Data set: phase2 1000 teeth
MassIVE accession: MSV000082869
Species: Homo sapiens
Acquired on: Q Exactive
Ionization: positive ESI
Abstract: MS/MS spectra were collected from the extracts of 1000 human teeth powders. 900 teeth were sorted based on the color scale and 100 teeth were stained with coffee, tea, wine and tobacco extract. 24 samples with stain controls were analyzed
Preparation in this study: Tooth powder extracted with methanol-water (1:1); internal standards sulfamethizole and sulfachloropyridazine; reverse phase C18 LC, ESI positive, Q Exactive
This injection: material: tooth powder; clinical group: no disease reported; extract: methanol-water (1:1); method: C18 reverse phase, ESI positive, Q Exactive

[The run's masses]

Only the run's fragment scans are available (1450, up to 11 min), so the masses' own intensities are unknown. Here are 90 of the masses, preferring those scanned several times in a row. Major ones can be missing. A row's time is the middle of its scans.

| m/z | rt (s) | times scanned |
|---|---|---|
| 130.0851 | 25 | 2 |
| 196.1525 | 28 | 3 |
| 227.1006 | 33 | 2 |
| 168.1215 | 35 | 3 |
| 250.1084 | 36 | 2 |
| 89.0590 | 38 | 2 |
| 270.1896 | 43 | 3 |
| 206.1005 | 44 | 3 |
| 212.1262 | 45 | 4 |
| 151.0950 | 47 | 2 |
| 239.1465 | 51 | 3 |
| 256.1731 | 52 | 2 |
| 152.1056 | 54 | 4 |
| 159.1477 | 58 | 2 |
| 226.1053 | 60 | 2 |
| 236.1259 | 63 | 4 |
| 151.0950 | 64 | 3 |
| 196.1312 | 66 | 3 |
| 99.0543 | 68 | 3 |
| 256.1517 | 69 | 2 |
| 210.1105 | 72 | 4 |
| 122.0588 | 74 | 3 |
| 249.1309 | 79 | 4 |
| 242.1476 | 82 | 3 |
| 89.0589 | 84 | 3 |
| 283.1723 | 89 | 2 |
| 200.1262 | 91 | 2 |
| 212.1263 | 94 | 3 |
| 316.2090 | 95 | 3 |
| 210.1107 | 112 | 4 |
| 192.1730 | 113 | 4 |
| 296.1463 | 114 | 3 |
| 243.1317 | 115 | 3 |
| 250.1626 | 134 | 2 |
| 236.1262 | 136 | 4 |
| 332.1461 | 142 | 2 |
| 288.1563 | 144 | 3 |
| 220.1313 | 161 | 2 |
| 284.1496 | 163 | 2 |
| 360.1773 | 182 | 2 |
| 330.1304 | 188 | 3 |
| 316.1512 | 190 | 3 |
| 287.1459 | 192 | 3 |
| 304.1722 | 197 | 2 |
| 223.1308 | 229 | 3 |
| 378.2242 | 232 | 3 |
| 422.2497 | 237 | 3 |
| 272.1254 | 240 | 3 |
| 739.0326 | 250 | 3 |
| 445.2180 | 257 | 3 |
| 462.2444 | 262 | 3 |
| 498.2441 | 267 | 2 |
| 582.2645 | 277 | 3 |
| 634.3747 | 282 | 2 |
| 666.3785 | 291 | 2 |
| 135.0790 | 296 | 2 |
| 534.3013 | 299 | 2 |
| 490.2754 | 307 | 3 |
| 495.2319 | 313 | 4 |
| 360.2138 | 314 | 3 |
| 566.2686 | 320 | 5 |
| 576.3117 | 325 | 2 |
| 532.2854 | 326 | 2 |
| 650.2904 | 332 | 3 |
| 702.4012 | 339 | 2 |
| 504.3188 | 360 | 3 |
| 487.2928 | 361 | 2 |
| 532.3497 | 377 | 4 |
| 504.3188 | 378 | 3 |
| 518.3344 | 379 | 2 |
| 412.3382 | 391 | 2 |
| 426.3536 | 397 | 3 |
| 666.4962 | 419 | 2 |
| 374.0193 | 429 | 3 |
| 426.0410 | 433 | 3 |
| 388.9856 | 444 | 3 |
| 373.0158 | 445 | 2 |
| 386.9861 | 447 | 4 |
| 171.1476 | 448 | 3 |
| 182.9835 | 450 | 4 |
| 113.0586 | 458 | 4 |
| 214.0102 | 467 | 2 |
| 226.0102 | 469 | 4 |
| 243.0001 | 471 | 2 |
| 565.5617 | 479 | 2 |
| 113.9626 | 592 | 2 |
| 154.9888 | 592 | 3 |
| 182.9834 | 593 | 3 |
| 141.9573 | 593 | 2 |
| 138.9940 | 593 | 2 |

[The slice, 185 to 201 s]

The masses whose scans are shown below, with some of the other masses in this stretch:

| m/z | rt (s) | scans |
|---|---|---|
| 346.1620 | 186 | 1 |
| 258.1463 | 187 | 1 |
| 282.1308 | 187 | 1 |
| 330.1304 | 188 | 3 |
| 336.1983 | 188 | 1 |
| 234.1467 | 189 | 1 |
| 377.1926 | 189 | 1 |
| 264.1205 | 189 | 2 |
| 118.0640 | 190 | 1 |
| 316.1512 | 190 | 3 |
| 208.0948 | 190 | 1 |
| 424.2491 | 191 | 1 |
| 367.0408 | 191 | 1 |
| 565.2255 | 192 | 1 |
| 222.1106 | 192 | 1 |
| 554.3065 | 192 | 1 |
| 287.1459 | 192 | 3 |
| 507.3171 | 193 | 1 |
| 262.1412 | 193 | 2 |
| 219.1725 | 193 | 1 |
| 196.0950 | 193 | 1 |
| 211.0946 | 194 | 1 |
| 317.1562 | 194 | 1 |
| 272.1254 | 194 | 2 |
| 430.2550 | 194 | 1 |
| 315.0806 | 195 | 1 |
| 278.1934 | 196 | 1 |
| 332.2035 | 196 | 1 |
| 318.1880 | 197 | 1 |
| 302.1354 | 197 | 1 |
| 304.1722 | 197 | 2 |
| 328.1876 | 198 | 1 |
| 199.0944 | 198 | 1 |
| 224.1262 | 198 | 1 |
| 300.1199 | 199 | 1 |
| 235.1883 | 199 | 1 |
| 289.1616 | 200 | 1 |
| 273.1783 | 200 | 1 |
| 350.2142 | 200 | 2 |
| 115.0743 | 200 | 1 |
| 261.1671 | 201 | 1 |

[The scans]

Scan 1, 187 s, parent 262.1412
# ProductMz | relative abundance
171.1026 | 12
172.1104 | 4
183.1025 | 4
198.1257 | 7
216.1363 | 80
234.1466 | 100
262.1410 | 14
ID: C15H20NO3+; most likely C15H19NO3 as [M+H]+. No structure assigned.
Peak formulas, by exact mass: m/z 262.1410 C15H20NO3+ precursor; m/z 234.1466 C14H20NO2+; m/z 216.1363 C14H18NO+; m/z 198.1257 C14H16N+; m/z 171.1026 C12H13N+•

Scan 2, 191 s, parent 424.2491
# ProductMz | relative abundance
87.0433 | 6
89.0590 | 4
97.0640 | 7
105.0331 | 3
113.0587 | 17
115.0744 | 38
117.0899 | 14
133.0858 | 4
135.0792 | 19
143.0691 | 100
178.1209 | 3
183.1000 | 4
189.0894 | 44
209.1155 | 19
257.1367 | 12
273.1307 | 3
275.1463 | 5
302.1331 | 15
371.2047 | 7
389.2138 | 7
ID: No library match. Ranked ion formulas (unconfirmed): C19H38NO9+, score 0.28. Fragments with one fitting formula: 143.0691 C7H11O3+, 135.0792 C9H11O+, 117.0899 C6H13O2+, 115.0744 C6H11O2+, 113.0587 C6H9O2+, 97.0640 C6H9O+, 87.0433 C4H7O2+.

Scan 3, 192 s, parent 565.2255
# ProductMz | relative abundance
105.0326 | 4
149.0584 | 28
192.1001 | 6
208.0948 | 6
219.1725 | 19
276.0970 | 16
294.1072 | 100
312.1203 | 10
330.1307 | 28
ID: Formula C32H31F3N2O4 ([M+H]+), rings plus double bonds: 17. No structure assigned.
Peak formulas, by exact mass: m/z 330.1307 C19H17F3N2+•; m/z 312.1203 C18H18NO4+; m/z 276.0970 C16H13F3N+; m/z 219.1725 C15H23O+; m/z 208.0948 C11H14NO3+; m/z 192.1001 C11H14NO2+; m/z 149.0584 C9H9O2+; m/z 105.0326 C7H5O+

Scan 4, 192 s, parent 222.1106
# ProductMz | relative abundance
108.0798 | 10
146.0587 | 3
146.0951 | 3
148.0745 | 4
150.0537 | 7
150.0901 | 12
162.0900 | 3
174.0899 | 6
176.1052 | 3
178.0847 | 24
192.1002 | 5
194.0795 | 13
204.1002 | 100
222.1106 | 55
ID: C12H16NO3+; most likely C12H15NO3 as [M+H]+. No structure assigned.
Peak formulas, by exact mass: m/z 222.1106 C12H16NO3+ precursor; m/z 204.1002 C12H14NO2+; m/z 194.0795 C10H12NO3+; m/z 192.1002 C11H14NO2+; m/z 178.0847 C10H12NO2+; m/z 174.0899 C11H12NO+; m/z 150.0901 C9H12NO+; m/z 150.0537 C8H8NO2+; m/z 108.0798 C7H10N+

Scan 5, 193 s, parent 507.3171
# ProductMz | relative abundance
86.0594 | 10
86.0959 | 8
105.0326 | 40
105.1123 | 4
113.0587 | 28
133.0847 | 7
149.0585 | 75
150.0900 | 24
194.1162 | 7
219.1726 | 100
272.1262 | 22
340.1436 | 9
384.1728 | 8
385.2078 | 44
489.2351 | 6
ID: Tentative composition C31H43N2O4+.
Peak formulas, by exact mass: m/z 385.2078 C22H29N2O4+; m/z 272.1262 C16H18NO3+; m/z 219.1726 C15H23O+; m/z 194.1162 C11H16NO2+; m/z 150.0900 C9H12NO+; m/z 149.0585 C9H9O2+; m/z 113.0587 C6H9O2+; m/z 105.0326 C7H5O+; m/z 86.0959 C5H12N+; m/z 86.0594 C4H8NO+

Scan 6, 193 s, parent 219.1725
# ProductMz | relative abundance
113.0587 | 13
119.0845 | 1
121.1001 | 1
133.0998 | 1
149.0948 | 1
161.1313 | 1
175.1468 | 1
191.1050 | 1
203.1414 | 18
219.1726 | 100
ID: The ion is C15H23O+.
Peak formulas, by exact mass: m/z 219.1726 C15H23O+ precursor; m/z 203.1414 C14H19O+; m/z 161.1313 C12H17+; m/z 149.0948 C10H13O+; m/z 133.0998 C10H13+; m/z 121.1001 C9H13+; m/z 119.0845 C9H11+

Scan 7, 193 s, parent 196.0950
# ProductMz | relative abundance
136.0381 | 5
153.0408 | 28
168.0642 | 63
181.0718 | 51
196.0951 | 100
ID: C10H14NO3+; most likely C10H13NO3 as [M+H]+. No structure assigned. Class: Benzene and substituted derivatives.
Peak formulas, by exact mass: m/z 196.0951 C10H14NO3+ precursor; m/z 181.0718 C9H11NO3+•; m/z 168.0642 C8H10NO3+; m/z 153.0408 C7H7NO3+•; m/z 136.0381 C7H6NO2+

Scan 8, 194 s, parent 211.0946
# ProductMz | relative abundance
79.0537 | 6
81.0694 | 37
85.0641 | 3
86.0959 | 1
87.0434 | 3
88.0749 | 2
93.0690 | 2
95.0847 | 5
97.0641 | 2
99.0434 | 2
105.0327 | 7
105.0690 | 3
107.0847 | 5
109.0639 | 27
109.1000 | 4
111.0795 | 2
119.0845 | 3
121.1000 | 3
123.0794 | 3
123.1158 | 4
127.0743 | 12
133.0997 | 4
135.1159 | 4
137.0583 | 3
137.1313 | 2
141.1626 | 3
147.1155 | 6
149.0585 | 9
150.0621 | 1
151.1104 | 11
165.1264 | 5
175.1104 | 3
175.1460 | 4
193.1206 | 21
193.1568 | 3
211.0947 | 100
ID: C11H15O4+; most likely C11H14O4 as [M+H]+. No structure assigned.
Structure candidates for C11H14O4 [M+H]+, most likely first: 2-(2-Hydroxyethoxy)ethyl benzoate, O=C(OCCOCCO)c1ccccc1 19%; not listed 81%
Peak formulas, by exact mass: m/z 211.0947 C11H15O4+ precursor; m/z 149.0585 C9H9O2+; m/z 137.0583 C8H9O2+; m/z 133.0997 C10H13+; m/z 127.0743 C7H11O2+; m/z 123.1158 C9H15+; m/z 123.0794 C8H11O+; m/z 121.1000 C9H13+; m/z 119.0845 C9H11+; m/z 111.0795 C7H11O+; m/z 109.1000 C8H13+; m/z 109.0639 C7H9O+; m/z 107.0847 C8H11+; m/z 105.0690 C8H9+; m/z 105.0327 C7H5O+; m/z 99.0434 C5H7O2+; m/z 97.0641 C6H9O+; m/z 95.0847 C7H11+; m/z 93.0690 C7H9+; m/z 87.0434 C4H7O2+; m/z 85.0641 C5H9O+; m/z 81.0694 C6H9+; m/z 79.0537 C6H7+

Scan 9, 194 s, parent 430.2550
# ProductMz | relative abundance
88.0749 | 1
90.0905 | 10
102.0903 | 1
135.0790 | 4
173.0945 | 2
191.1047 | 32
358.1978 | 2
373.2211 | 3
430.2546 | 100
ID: Tentative composition C25H36NO5+.
Peak formulas, by exact mass: m/z 430.2546 C25H36NO5+ precursor; m/z 373.2211 C22H31NO4+•; m/z 358.1978 C21H28NO4+; m/z 191.1047 C12H15O2+; m/z 173.0945 C12H13O+; m/z 135.0790 C9H11O+; m/z 90.0905 C4H12NO+

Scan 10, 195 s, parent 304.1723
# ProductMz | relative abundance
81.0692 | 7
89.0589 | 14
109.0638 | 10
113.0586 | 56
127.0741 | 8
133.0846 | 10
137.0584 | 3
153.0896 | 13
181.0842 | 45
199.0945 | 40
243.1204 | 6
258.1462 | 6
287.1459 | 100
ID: Tentative composition C14H26NO6+.
Peak formulas, by exact mass: m/z 287.1459 C14H23O6+; m/z 243.1204 C12H19O5+; m/z 199.0945 C10H15O4+; m/z 153.0896 C9H13O2+; m/z 133.0846 C6H13O3+; m/z 127.0741 C7H11O2+; m/z 113.0586 C6H9O2+; m/z 109.0638 C7H9O+; m/z 89.0589 C4H9O2+; m/z 81.0692 C6H9+

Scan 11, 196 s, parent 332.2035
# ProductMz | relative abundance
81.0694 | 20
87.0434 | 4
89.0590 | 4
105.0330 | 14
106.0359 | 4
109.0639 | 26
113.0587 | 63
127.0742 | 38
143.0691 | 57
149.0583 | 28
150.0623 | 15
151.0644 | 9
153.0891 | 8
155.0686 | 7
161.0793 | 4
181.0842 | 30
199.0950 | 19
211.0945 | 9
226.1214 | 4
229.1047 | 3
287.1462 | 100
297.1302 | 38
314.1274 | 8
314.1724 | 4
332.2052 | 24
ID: C16H30NO6+; most likely C16H26O6 as [M+NH4]+. No structure assigned.
Peak formulas, by exact mass: m/z 332.2052 C16H30NO6+ precursor; m/z 287.1462 C14H23O6+; m/z 199.0950 C10H15O4+; m/z 181.0842 C10H13O3+; m/z 161.0793 C7H13O4+; m/z 155.0686 C8H11O3+; m/z 153.0891 C9H13O2+; m/z 149.0583 C9H9O2+; m/z 143.0691 C7H11O3+; m/z 127.0742 C7H11O2+; m/z 113.0587 C6H9O2+; m/z 109.0639 C7H9O+; m/z 105.0330 C7H5O+; m/z 81.0694 C6H9+

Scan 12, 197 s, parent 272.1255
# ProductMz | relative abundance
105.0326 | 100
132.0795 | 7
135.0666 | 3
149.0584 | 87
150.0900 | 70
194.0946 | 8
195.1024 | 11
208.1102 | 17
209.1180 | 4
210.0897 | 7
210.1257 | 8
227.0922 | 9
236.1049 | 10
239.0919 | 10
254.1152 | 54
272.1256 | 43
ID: C16H18NO3+; most likely C16H17NO3 as [M+H]+. No structure assigned. Class: Benzene and substituted derivatives.
Peak formulas, by exact mass: m/z 272.1256 C16H18NO3+ precursor; m/z 254.1152 C16H16NO2+; m/z 239.0919 C15H13NO2+•; m/z 236.1049 C16H14NO+; m/z 210.1257 C15H16N+; m/z 210.0897 C14H12NO+; m/z 208.1102 C15H14N+; m/z 195.1024 C14H13N+•; m/z 194.0946 C14H12N+; m/z 150.0900 C9H12NO+; m/z 149.0584 C9H9O2+; m/z 132.0795 C9H10N+; m/z 105.0326 C7H5O+

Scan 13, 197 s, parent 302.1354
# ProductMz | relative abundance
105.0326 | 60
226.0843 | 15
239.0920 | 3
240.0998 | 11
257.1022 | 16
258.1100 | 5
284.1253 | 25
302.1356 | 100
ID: C17H20NO4+; most likely C17H19NO4 as [M+H]+. No structure assigned.
Structure candidates for C17H19NO4 [M+H]+, most likely first: O=C(Oc1ccc(N(CCO)CCO)cc1)c1ccccc1 (in silico) 12%; not listed 88%
Peak formulas, by exact mass: m/z 302.1356 C17H20NO4+ precursor; m/z 284.1253 C17H18NO3+; m/z 258.1100 C15H16NO3+; m/z 257.1022 C15H15NO3+•; m/z 240.0998 C15H14NO2+; m/z 226.0843 C14H12NO2+; m/z 105.0326 C7H5O+

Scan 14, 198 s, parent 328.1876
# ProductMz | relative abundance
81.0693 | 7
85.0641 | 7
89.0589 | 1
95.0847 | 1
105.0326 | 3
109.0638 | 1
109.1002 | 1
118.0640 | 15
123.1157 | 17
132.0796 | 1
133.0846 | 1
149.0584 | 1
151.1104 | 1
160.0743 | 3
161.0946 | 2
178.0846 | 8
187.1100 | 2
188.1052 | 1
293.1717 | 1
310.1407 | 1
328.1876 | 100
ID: The ion is C20H26NO3+.
Peak formulas, by exact mass: m/z 328.1876 C20H26NO3+ precursor; m/z 188.1052 C12H14NO+; m/z 187.1100 C13H15O+; m/z 178.0846 C10H12NO2+; m/z 161.0946 C11H13O+; m/z 160.0743 C10H10NO+; m/z 151.1104 C10H15O+; m/z 149.0584 C9H9O2+; m/z 132.0796 C9H10N+; m/z 123.1157 C9H15+; m/z 118.0640 C8H8N+; m/z 109.1002 C8H13+; m/z 109.0638 C7H9O+; m/z 105.0326 C7H5O+; m/z 95.0847 C7H11+; m/z 85.0641 C5H9O+; m/z 81.0693 C6H9+

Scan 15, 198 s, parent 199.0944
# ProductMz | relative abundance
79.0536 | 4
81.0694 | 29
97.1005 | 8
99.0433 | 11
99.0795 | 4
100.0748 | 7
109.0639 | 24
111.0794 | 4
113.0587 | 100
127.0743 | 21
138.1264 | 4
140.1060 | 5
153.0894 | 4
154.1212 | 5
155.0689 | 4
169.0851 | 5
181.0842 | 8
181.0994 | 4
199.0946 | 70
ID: The ion is C10H15O4+.
Peak formulas, by exact mass: m/z 199.0946 C10H15O4+ precursor; m/z 181.0842 C10H13O3+; m/z 169.0851 C9H13O3+; m/z 127.0743 C7H11O2+; m/z 113.0587 C6H9O2+; m/z 109.0639 C7H9O+; m/z 99.0433 C5H7O2+; m/z 97.1005 C7H13+; m/z 81.0694 C6H9+; m/z 79.0536 C6H7+

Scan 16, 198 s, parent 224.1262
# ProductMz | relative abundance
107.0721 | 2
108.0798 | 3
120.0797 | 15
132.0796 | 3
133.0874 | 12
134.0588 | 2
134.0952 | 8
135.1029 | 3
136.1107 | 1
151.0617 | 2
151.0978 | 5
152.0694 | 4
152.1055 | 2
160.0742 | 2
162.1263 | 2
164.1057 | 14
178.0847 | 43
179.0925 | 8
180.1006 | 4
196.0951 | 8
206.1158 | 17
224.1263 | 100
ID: The ion is C12H18NO3+. Class: Benzene and substituted derivatives.
Peak formulas, by exact mass: m/z 224.1263 C12H18NO3+ precursor; m/z 206.1158 C12H16NO2+; m/z 196.0951 C10H14NO3+; m/z 180.1006 C10H14NO2+; m/z 179.0925 C10H13NO2+•; m/z 178.0847 C10H12NO2+; m/z 164.1057 C10H14NO+; m/z 162.1263 C11H16N+; m/z 160.0742 C10H10NO+; m/z 152.1055 C9H14NO+; m/z 152.0694 C8H10NO2+; m/z 151.0978 C9H13NO+•; m/z 134.0952 C9H12N+; m/z 134.0588 C8H8NO+; m/z 132.0796 C9H10N+; m/z 120.0797 C8H10N+; m/z 108.0798 C7H10N+

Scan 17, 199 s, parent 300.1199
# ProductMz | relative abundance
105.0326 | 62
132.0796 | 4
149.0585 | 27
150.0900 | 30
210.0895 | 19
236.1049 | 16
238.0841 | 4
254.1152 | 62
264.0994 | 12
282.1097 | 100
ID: C17H18NO4+; most likely C17H17NO4 as [M+H]+. No structure assigned.
Peak formulas, by exact mass: m/z 282.1097 C17H16NO3+; m/z 264.0994 C17H14NO2+; m/z 254.1152 C16H16NO2+; m/z 236.1049 C16H14NO+; m/z 210.0895 C14H12NO+; m/z 150.0900 C9H12NO+; m/z 149.0585 C9H9O2+; m/z 105.0326 C7H5O+

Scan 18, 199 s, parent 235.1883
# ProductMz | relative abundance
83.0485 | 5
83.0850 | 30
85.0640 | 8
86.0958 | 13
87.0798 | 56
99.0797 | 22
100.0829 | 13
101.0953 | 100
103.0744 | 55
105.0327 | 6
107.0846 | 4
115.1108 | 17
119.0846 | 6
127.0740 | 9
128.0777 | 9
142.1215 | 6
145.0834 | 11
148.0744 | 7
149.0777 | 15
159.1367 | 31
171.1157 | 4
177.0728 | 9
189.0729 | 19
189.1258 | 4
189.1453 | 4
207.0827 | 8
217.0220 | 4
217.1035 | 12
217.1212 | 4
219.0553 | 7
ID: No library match. No formula scored well. Fragments with one fitting formula: 159.1367 C9H19O2+, 115.1108 C7H15O+, 103.0744 C5H11O2+, 101.0953 C6H13O+, 87.0798 C5H11O+, 86.0958 C5H12N+.

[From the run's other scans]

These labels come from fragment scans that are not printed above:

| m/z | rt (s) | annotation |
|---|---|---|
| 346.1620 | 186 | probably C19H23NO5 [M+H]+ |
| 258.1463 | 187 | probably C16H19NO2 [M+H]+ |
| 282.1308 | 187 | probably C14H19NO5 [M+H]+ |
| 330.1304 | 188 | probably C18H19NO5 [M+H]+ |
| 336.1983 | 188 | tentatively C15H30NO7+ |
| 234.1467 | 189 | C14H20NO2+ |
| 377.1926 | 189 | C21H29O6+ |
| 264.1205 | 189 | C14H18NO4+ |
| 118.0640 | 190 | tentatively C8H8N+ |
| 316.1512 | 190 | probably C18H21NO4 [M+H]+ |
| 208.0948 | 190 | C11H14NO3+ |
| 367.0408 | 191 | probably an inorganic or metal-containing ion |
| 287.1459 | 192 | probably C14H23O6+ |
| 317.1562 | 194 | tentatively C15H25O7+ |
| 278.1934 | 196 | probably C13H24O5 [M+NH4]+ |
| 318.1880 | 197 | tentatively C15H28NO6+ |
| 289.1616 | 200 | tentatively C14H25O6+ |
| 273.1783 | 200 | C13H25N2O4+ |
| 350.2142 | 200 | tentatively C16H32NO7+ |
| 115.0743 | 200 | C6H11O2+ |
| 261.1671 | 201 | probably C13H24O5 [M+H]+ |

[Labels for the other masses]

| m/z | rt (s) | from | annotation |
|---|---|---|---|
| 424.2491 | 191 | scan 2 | unknown |
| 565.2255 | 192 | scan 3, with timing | probably C32H31F3N2O4 [M+H]+, though it may just be [2M+Na]+ of the molecule that gives 272.1254 (C16H17NO3) |
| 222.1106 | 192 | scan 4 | probably C12H15NO3 [M+H]+ |
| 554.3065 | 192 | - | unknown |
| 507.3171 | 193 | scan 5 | tentatively C31H43N2O4+ |
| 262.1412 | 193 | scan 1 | probably C15H19NO3 [M+H]+ |
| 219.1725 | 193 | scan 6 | C15H23O+ |
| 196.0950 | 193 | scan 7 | probably C10H13NO3 [M+H]+ |
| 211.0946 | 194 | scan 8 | probably C11H14O4 [M+H]+ |
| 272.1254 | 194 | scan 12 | probably C16H17NO3 [M+H]+ |
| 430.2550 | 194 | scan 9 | tentatively C25H36NO5+ |
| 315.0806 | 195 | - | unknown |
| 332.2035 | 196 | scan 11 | probably C16H26O6 [M+NH4]+ |
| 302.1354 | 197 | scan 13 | probably C17H19NO4 [M+H]+ |
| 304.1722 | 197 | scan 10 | tentatively C14H26NO6+ |
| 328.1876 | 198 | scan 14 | C20H26NO3+ |
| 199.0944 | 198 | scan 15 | C10H15O4+ |
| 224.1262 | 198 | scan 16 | C12H18NO3+ |
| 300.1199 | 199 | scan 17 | probably C17H17NO4 [M+H]+ |
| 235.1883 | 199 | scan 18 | unknown |